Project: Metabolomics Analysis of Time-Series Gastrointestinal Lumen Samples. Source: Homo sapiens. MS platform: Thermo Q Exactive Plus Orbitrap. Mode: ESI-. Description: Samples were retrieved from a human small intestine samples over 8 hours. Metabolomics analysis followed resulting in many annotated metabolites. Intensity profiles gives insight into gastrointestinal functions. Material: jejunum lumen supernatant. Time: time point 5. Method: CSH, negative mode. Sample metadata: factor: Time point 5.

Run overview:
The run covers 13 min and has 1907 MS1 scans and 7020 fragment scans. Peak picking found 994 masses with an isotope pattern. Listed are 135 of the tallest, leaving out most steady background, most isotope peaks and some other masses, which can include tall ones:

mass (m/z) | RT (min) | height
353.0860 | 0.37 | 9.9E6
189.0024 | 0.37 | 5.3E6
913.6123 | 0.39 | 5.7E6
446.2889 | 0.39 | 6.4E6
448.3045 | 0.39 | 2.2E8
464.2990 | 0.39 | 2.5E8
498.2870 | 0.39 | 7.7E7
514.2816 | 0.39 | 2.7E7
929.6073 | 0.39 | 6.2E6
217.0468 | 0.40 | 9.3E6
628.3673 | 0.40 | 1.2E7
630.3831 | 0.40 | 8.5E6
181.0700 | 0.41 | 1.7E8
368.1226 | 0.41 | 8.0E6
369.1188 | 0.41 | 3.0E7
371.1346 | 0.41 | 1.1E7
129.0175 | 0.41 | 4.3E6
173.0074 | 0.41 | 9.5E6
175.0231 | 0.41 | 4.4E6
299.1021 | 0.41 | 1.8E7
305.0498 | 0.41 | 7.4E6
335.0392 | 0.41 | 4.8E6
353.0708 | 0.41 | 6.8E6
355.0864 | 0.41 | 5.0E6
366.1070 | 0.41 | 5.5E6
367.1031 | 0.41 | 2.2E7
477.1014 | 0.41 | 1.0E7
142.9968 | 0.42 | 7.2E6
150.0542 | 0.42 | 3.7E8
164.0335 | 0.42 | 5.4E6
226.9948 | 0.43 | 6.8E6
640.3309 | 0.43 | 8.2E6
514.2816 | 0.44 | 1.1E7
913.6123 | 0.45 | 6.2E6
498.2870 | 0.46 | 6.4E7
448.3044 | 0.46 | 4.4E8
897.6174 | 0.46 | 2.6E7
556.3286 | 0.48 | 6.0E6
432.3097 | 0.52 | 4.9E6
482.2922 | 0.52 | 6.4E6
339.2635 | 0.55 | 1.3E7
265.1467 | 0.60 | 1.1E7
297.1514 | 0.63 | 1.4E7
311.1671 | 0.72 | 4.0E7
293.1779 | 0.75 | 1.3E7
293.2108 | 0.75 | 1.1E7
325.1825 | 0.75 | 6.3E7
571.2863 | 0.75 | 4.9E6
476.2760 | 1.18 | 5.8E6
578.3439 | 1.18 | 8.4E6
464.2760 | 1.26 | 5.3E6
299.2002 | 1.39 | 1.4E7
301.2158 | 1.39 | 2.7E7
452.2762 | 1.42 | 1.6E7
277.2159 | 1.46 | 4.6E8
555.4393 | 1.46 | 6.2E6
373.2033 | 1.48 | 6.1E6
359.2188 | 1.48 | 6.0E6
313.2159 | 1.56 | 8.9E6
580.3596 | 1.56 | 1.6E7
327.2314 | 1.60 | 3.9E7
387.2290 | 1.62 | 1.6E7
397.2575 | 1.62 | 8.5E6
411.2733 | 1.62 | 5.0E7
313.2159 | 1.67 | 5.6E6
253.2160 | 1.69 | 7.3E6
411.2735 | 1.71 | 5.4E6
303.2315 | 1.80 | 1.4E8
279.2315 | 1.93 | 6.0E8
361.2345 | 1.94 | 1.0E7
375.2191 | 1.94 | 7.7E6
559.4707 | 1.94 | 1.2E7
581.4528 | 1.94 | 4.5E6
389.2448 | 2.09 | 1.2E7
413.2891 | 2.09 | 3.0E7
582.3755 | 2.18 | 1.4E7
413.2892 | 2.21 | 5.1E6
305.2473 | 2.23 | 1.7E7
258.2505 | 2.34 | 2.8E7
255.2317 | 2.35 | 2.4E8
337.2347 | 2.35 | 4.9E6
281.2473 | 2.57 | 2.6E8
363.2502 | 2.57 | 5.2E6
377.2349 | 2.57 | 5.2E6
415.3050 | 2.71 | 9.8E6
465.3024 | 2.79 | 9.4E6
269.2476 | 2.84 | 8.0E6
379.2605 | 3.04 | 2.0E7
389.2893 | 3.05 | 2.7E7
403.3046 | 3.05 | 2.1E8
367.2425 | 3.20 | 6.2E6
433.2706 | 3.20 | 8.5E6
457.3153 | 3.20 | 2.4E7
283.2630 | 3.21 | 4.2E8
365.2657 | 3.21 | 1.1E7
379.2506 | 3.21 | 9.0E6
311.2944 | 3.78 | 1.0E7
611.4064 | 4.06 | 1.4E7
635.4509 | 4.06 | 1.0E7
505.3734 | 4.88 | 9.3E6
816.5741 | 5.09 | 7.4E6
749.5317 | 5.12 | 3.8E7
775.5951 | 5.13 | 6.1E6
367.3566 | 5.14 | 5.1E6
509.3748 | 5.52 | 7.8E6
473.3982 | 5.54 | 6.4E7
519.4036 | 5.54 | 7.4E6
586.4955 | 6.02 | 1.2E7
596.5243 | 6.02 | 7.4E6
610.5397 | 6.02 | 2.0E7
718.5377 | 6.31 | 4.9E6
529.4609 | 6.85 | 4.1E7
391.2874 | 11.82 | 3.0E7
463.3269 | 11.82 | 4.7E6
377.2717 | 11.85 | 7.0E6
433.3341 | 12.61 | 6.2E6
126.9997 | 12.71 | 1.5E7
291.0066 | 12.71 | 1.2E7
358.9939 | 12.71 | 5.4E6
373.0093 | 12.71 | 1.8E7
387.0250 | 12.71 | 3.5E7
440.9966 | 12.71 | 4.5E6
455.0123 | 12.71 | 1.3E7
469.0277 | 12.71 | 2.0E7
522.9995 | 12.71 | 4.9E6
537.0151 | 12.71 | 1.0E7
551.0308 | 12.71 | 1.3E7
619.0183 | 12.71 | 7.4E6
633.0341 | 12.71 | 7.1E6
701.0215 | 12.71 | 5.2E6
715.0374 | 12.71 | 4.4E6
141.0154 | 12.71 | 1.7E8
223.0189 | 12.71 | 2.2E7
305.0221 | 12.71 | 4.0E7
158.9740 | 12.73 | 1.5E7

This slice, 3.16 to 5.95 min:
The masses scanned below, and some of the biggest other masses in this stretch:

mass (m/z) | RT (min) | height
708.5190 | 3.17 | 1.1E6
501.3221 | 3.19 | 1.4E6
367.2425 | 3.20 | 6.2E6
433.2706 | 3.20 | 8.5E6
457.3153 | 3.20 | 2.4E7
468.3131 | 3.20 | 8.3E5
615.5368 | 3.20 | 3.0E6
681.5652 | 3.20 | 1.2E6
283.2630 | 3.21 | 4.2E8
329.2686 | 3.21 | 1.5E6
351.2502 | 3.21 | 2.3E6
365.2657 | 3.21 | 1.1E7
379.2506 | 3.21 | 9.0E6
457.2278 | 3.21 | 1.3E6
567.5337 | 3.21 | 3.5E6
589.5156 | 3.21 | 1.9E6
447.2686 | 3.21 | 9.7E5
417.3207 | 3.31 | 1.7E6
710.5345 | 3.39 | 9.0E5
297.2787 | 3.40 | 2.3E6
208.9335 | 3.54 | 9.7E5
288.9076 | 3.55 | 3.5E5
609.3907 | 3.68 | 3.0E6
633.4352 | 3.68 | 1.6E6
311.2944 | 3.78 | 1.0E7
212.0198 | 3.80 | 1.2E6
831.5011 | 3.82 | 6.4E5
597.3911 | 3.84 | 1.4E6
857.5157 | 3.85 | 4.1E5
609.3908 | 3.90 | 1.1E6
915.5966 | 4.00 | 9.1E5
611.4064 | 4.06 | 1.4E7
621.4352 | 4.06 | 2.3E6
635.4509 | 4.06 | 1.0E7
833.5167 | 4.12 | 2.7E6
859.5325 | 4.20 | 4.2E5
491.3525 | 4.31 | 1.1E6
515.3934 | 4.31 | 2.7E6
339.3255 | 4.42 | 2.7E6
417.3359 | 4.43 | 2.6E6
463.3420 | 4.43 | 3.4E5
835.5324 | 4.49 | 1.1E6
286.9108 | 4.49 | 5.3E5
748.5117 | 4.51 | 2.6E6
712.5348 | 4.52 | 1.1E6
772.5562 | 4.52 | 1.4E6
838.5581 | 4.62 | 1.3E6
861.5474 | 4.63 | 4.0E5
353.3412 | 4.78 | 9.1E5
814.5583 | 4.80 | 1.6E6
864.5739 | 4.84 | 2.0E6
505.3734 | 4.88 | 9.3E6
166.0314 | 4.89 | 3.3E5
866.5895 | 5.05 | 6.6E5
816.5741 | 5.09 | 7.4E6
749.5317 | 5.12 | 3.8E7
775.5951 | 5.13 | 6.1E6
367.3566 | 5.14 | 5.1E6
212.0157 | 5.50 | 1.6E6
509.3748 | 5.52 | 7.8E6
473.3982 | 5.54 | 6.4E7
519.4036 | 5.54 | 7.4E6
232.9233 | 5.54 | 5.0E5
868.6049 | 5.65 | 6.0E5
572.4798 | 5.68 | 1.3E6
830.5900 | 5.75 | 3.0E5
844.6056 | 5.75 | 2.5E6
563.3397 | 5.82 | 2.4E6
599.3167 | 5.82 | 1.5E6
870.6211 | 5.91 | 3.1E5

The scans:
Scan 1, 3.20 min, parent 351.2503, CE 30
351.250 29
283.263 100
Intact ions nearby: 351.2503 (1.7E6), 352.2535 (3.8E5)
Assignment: The ion is C19H36NaO4-. Another ion of the same compound would help confirm this.
Annotated peaks:
- m/z 283.263 C18H35O2- (loss of CHNaO2)
- m/z 351.250 C19H36NaO4- precursor

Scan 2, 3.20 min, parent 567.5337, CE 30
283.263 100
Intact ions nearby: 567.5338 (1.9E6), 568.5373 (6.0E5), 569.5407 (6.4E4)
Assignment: The ion is C36H71O4-.
Annotated peaks:
- m/z 283.263 C18H35O2-

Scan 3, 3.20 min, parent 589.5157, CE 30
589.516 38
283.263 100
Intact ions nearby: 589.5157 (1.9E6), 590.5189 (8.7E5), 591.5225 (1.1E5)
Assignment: The ion is C36H70NaO4-. Another ion of the same compound would help confirm this.
Annotated peaks:
- m/z 283.263 C18H35O2-
- m/z 589.516 C36H70NaO4- precursor

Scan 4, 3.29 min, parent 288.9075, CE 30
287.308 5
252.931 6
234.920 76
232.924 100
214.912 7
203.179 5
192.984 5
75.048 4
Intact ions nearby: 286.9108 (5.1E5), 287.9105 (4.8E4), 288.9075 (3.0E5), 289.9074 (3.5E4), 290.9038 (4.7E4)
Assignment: Likely inorganic or metal-containing ion.

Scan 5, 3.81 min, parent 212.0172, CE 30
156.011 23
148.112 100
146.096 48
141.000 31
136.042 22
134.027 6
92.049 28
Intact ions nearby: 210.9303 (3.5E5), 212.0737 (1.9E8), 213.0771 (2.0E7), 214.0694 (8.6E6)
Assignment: No formula scored well. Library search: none. The spectrum may be mixed.

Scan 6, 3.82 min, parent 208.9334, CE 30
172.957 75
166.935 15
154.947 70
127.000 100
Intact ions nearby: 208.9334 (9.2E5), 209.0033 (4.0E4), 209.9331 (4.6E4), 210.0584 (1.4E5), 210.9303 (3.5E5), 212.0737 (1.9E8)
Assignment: Ion formula probably C7H4Cl3O-. A better scan would help confirm this.

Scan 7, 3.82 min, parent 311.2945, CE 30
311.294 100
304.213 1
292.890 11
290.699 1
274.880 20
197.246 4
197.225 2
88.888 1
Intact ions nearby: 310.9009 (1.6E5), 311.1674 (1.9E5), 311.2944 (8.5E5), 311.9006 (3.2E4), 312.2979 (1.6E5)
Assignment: Ion formula probably C20H39O2-. A better scan would help confirm this.

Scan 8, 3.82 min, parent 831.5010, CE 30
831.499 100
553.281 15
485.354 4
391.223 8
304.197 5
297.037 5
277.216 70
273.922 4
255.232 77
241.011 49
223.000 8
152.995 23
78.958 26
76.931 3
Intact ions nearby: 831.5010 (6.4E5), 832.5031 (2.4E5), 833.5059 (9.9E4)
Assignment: Fragments are those of a phosphatidylinositol. Mass fits PI 16:0_18:3, C43H77O13P, as [M-H]-.
Annotated peaks:
- m/z 152.995 C3H6O5P-
- m/z 223.000 C6H8O7P-
- m/z 241.011 C6H10O8P-
- m/z 255.232 C16H31O2-
- m/z 277.216 C18H29O2-
- m/z 297.037 C9H14O9P-
- m/z 391.223 C19H36O6P-
- m/z 831.499 C43H76O13P- precursor

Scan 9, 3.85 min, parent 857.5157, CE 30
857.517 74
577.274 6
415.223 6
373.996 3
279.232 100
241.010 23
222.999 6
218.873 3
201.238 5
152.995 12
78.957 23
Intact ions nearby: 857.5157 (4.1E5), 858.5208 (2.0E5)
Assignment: PI 18:2_18:2, C45H79O13P, [M-H]-; phosphatidylinositol by its class-specific fragments.
Annotated peaks:
- m/z 152.995 C3H6O5P-
- m/z 241.010 C6H10O8P-
- m/z 279.232 C18H31O2-
- m/z 415.223 C21H36O6P-
- m/z 577.274 C27H46O11P-
- m/z 857.517 C45H78O13P- precursor

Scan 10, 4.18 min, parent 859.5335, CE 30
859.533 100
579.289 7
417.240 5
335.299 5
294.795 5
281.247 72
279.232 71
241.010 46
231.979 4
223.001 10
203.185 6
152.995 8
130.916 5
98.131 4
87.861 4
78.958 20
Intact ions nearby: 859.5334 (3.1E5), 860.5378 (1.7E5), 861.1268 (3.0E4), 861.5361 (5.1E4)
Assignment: The fragments point to phosphatidylinositol: PI 18:1_18:2, C45H81O13P, [M-H]-.
Annotated peaks:
- m/z 152.995 C3H6O5P-
- m/z 223.001 C6H8O7P-
- m/z 241.010 C6H10O8P-
- m/z 279.232 C18H31O2-
- m/z 281.247 C18H33O2-
- m/z 579.289 C27H48O11P-
- m/z 859.533 C45H80O13P- precursor

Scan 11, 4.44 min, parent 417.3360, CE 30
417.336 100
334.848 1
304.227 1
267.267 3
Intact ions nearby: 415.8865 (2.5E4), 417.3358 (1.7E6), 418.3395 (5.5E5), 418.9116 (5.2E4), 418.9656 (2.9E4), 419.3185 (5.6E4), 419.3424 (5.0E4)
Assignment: Ion formula probably C27H45O3-.
Ranked candidates for C27H46O3 [M-H]-:
- 0.12 octadecyl 3-(4-hydroxyphenyl)propanoate, CCCCCCCCCCCCCCCCCCOC(=O)CCc1ccc(O)cc1
- 0.04 octadecyl 3-(3-hydroxyphenyl)propanoate, CCCCCCCCCCCCCCCCCCOC(=O)CCc1cccc(O)c1
- 0.03 octadecyl 2-(2-hydroxyphenyl)propanoate, CCCCCCCCCCCCCCCCCCOC(=O)C(C)c1ccccc1O
- 0.81 something else
Annotated peaks:
- m/z 267.267 C18H35O-
- m/z 417.336 C27H45O3- precursor

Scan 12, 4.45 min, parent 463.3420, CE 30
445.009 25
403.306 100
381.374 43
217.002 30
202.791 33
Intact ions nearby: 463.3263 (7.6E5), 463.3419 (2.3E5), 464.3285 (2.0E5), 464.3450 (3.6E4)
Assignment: Ion formula probably C28H47O5-. Some main peaks are unassigned, so the spectrum may be mixed. The spectrum may be mixed.

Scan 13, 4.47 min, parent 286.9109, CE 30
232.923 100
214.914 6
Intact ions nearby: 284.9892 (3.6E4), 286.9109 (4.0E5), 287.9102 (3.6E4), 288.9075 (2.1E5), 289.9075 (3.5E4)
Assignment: Likely inorganic or metal-containing ion. A better scan would help confirm this.

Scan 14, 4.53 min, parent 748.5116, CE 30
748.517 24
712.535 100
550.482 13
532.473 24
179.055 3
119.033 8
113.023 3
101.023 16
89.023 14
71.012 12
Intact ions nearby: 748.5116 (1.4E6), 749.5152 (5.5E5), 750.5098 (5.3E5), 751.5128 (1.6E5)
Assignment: Likely the lipid HexCer 34:2;O3 (C40H75NO9, [M+Cl]-). Another ion of the same compound would help confirm this.
Annotated peaks:
- m/z 532.473 C34H62NO3-
- m/z 550.482 C34H64NO4-
- m/z 712.535 C40H74NO9- (loss of HCl)
- m/z 748.517 C40H75ClNO9- precursor

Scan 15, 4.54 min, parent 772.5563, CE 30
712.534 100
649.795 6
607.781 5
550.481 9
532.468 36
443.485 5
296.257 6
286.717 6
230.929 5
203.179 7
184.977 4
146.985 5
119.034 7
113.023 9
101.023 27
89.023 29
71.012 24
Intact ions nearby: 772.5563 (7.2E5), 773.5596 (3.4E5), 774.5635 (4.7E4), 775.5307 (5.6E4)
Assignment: Comes out with scan 14, and together they fit one molecule, C40H75NO9, as [M+Cl]- there and [M+CH3COO]- here. [M+CH3COO]- of HexCer 34:2;O3, C40H75NO9.
Annotated peaks:
- m/z 101.023 C4H5O3-
- m/z 119.034 C4H7O4-
- m/z 203.179 C15H23-
- m/z 296.257 C18H34NO2-
- m/z 550.481 C34H64NO4-
- m/z 712.534 C40H74NO9- (loss of C2H4O2)

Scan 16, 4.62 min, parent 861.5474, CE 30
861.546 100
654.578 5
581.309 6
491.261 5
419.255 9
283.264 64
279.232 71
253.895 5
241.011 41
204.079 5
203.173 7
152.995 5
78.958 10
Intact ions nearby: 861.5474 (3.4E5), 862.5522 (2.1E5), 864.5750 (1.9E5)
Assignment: phosphatidylinositol; PI 18:0_18:2; C45H83O13P; [M-H]-.
Annotated peaks:
- m/z 152.995 C3H6O5P-
- m/z 241.011 C6H10O8P-
- m/z 279.232 C18H31O2-
- m/z 283.264 C18H35O2-
- m/z 491.261 C20H44O11P-
- m/z 581.309 C27H50O11P-
- m/z 861.546 C45H82O13P- precursor

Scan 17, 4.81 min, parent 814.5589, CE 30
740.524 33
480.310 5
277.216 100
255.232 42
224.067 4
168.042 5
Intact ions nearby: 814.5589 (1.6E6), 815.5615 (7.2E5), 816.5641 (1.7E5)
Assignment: Level 3: PC 16:0_18:3 | C42H78NO8P | [M+CH3COO]-. Double-bond positions are not determined.
Annotated peaks:
- m/z 168.042 C4H11NO4P-
- m/z 224.067 C7H15NO5P-
- m/z 255.232 C16H31O2-
- m/z 277.216 C18H29O2-

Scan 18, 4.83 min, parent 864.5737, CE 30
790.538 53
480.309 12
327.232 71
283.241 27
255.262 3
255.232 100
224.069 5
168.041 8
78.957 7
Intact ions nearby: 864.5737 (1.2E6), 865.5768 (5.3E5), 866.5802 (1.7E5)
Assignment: The fragments point to phosphatidylcholine: PC 16:0_22:6, C46H80NO8P, [M+CH3COO]-.
Annotated peaks:
- m/z 168.041 C4H11NO4P-
- m/z 224.069 C7H15NO5P-
- m/z 255.232 C16H31O2-
- m/z 283.241 C21H31-
- m/z 327.232 C22H31O2-
- m/z 790.538 C45H77NO8P- (loss of C3H6O2)

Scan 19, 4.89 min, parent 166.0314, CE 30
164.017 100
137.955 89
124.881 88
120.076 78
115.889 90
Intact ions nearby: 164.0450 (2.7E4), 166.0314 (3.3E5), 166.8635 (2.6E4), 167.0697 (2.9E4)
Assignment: Likely inorganic or metal-containing ion.

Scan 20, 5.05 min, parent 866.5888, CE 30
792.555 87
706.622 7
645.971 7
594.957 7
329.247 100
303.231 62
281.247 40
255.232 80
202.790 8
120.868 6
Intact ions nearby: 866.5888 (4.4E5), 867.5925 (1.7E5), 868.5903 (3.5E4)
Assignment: phosphatidylcholine; PC 38:5; C46H82NO8P; [M+CH3COO]-.
Annotated peaks:
- m/z 255.232 C16H31O2-
- m/z 281.247 C18H33O2-
- m/z 303.231 C20H31O2-
- m/z 329.247 C22H33O2-

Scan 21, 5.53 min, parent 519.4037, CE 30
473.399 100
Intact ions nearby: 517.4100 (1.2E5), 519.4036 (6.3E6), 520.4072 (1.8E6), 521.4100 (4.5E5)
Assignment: The ion is C32H55O5-.
Annotated peaks:
- m/z 473.399 C31H53O3- (loss of CH2O2)

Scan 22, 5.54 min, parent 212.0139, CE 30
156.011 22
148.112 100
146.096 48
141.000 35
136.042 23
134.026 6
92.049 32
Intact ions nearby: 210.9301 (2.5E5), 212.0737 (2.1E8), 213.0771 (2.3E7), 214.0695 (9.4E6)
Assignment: No formula scored well. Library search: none. The spectrum may be mixed.

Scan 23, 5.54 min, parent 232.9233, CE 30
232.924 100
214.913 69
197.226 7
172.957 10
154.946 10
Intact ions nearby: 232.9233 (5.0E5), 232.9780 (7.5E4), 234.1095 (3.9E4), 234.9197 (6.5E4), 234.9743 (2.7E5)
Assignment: Likely inorganic or metal-containing ion.

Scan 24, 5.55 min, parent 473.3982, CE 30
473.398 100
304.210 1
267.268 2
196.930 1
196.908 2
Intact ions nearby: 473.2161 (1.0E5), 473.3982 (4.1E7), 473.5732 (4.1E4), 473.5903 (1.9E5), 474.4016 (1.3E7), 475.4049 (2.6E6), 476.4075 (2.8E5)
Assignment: Comes out with scan 21, and together they fit one molecule, C31H54O3, as [M+HCOO]- there and [M-H]- here. That would make the ion C31H53O3-.

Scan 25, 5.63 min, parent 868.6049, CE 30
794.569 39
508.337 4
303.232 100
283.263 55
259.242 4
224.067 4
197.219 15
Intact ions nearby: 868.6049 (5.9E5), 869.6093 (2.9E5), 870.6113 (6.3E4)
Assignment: Fragments are those of a phosphatidylcholine. Mass fits PC 18:0_20:4, C46H84NO8P, as [M+CH3COO]-. Double-bond positions are not determined.
Annotated peaks:
- m/z 283.263 C18H35O2-
- m/z 303.232 C20H31O2-
- m/z 794.569 C45H81NO8P- (loss of C3H6O2)

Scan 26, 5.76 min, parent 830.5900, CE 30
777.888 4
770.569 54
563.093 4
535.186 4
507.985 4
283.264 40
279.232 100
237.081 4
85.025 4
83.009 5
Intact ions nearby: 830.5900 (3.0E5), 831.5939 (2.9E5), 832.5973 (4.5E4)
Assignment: [M+HCOO]- of PC 18:0_18:2, C44H84NO8P (rule-based lipid annotation).
Annotated peaks:
- m/z 279.232 C18H31O2-
- m/z 283.264 C18H35O2-
- m/z 770.569 C43H81NO8P- (loss of C2H4O2)

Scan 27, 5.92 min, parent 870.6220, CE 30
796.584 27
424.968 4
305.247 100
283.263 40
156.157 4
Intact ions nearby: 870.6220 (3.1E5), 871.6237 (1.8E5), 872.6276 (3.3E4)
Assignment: Lipid: PC 18:0_20:3 (C46H86NO8P, [M+CH3COO]-).
Annotated peaks:
- m/z 283.263 C18H35O2-
- m/z 305.247 C20H33O2-
- m/z 796.584 C45H83NO8P- (loss of C3H6O2)

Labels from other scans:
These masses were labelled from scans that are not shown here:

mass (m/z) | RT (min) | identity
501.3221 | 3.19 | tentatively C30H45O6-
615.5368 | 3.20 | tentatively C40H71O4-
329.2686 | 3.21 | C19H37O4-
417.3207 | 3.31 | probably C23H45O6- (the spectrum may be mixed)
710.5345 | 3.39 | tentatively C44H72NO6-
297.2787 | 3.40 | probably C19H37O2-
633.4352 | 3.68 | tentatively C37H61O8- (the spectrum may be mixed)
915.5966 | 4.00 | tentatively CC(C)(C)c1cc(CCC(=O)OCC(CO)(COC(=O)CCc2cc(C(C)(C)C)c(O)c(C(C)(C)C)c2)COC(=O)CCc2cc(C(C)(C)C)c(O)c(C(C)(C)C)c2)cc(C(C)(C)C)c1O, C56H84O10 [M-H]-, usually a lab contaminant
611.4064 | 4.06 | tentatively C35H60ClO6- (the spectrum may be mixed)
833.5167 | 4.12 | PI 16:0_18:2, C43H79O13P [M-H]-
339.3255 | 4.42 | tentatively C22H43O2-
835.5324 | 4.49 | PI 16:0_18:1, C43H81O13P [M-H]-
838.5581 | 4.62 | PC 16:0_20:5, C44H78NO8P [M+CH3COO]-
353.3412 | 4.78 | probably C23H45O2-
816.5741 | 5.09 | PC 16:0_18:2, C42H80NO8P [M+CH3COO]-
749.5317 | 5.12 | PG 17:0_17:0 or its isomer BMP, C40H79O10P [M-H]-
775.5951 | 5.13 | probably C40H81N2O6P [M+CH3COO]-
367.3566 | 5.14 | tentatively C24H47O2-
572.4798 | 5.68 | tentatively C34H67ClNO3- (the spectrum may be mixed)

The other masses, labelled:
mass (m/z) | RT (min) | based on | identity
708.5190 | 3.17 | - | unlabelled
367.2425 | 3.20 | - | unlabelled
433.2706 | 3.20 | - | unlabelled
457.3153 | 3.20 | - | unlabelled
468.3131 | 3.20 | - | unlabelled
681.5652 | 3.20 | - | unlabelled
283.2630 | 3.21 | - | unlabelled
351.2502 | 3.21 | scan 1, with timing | probably [M-H+HCOONa]- of the molecule that gives 329.2686 (C18H36O2)
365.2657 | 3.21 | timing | probably [M-H+CH3COONa]- of the molecule that gives 329.2686 (C18H36O2)
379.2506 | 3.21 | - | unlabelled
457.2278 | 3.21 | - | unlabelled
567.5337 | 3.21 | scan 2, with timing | probably [2M-H]- of the molecule that gives 329.2686 (C18H36O2)
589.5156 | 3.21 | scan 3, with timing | probably [2M+Na-2H]- of the molecule that gives 329.2686 (C18H36O2)
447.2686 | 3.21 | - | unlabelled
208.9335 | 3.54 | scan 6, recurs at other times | tentatively C7H4Cl3O- (perhaps background, or a peak's tail)
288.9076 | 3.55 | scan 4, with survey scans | probably an isotope peak of 286.9108
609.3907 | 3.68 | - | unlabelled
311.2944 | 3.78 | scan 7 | tentatively C20H39O2-
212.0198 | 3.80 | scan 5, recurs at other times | unlabelled (perhaps background, or a peak's tail)
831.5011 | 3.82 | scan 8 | PI 16:0_18:3, C43H77O13P [M-H]-
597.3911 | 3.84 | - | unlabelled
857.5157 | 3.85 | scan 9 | PI 18:2_18:2, C45H79O13P [M-H]-
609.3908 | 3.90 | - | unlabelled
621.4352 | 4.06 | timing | probably [M+HCOO]- of the molecule that gives 611.4064 (tentatively C35H60O6)
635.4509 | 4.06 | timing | probably [M+CH3COO]- of the molecule that gives 611.4064 (tentatively C35H60O6)
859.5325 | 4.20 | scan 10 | PI 18:1_18:2, C45H81O13P [M-H]-
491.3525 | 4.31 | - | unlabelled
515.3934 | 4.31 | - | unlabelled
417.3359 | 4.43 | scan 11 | tentatively C27H45O3-
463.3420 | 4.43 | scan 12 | tentatively C28H47O5- (the spectrum may be mixed)
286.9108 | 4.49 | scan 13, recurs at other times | probably an inorganic or metal-containing ion (perhaps background, or a peak's tail)
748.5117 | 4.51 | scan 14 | likely HexCer 34:2;O3, C40H75NO9 [M+Cl]-
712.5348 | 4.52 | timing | probably [M-H]- of the molecule that gives 748.5117 (likely HexCer 34:2;O3)
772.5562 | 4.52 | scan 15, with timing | probably [M+CH3COO]- of the molecule that gives 748.5117 (likely HexCer 34:2;O3)
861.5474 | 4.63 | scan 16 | PI 18:0_18:2, C45H83O13P [M-H]-
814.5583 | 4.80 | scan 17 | PC 16:0_18:3, C42H78NO8P [M+CH3COO]-
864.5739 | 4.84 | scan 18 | PC 16:0_22:6, C46H80NO8P [M+CH3COO]-
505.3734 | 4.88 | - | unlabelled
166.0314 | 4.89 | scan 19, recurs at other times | probably an inorganic or metal-containing ion (perhaps background, or a peak's tail)
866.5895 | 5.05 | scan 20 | PC 38:5, C46H82NO8P [M+CH3COO]-
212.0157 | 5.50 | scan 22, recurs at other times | unlabelled (perhaps background, or a peak's tail)
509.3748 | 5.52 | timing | probably [M+Cl]- of the molecule that gives 473.3982 (C31H54O3)
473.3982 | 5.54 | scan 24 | probably C31H54O3 [M-H]-
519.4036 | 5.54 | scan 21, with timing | probably [M+HCOO]- of the molecule that gives 473.3982 (C31H54O3)
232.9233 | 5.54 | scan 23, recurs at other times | probably an inorganic or metal-containing ion (perhaps background, or a peak's tail)
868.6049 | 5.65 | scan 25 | PC 18:0_20:4, C46H84NO8P [M+CH3COO]-
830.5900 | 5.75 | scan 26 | PC 18:0_18:2, C44H84NO8P [M+HCOO]-
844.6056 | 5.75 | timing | probably [M+CH3COO]- of the molecule that gives 830.5900 (PC 18:0_18:2)
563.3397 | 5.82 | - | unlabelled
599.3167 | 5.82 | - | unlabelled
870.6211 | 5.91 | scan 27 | PC 18:0_20:3, C46H86NO8P [M+CH3COO]-

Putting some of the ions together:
- At 3.21 min, 5 masses probably come from one molecule, C18H36O2: 329.2686 [M+HCOO]-, 351.2502 [M-H+HCOONa]-, 365.2657 [M-H+CH3COONa]-, 567.5337 [2M-H]- and 589.5156 [2M+Na-2H]-.
- At 4.06 min, 3 masses probably come from one molecule, C35H60O6: 611.4064 [M+Cl]-, 621.4352 [M+HCOO]- and 635.4509 [M+CH3COO]-.
- At 4.51 min, 3 masses probably come from one molecule, likely HexCer 34:2;O3 (C40H75NO9): 748.5117 [M+Cl]-, 712.5348 [M-H]- and 772.5562 [M+CH3COO]-.
- At 5.54 min, 3 masses probably come from one molecule, C31H54O3: 473.3982 [M-H]-, 519.4036 [M+HCOO]- and 509.3748 [M+Cl]-.
- At 5.75 min, 2 masses probably come from one molecule, PC 18:0_18:2 (C44H84NO8P): 830.5900 [M+HCOO]- and 844.6056 [M+CH3COO]-.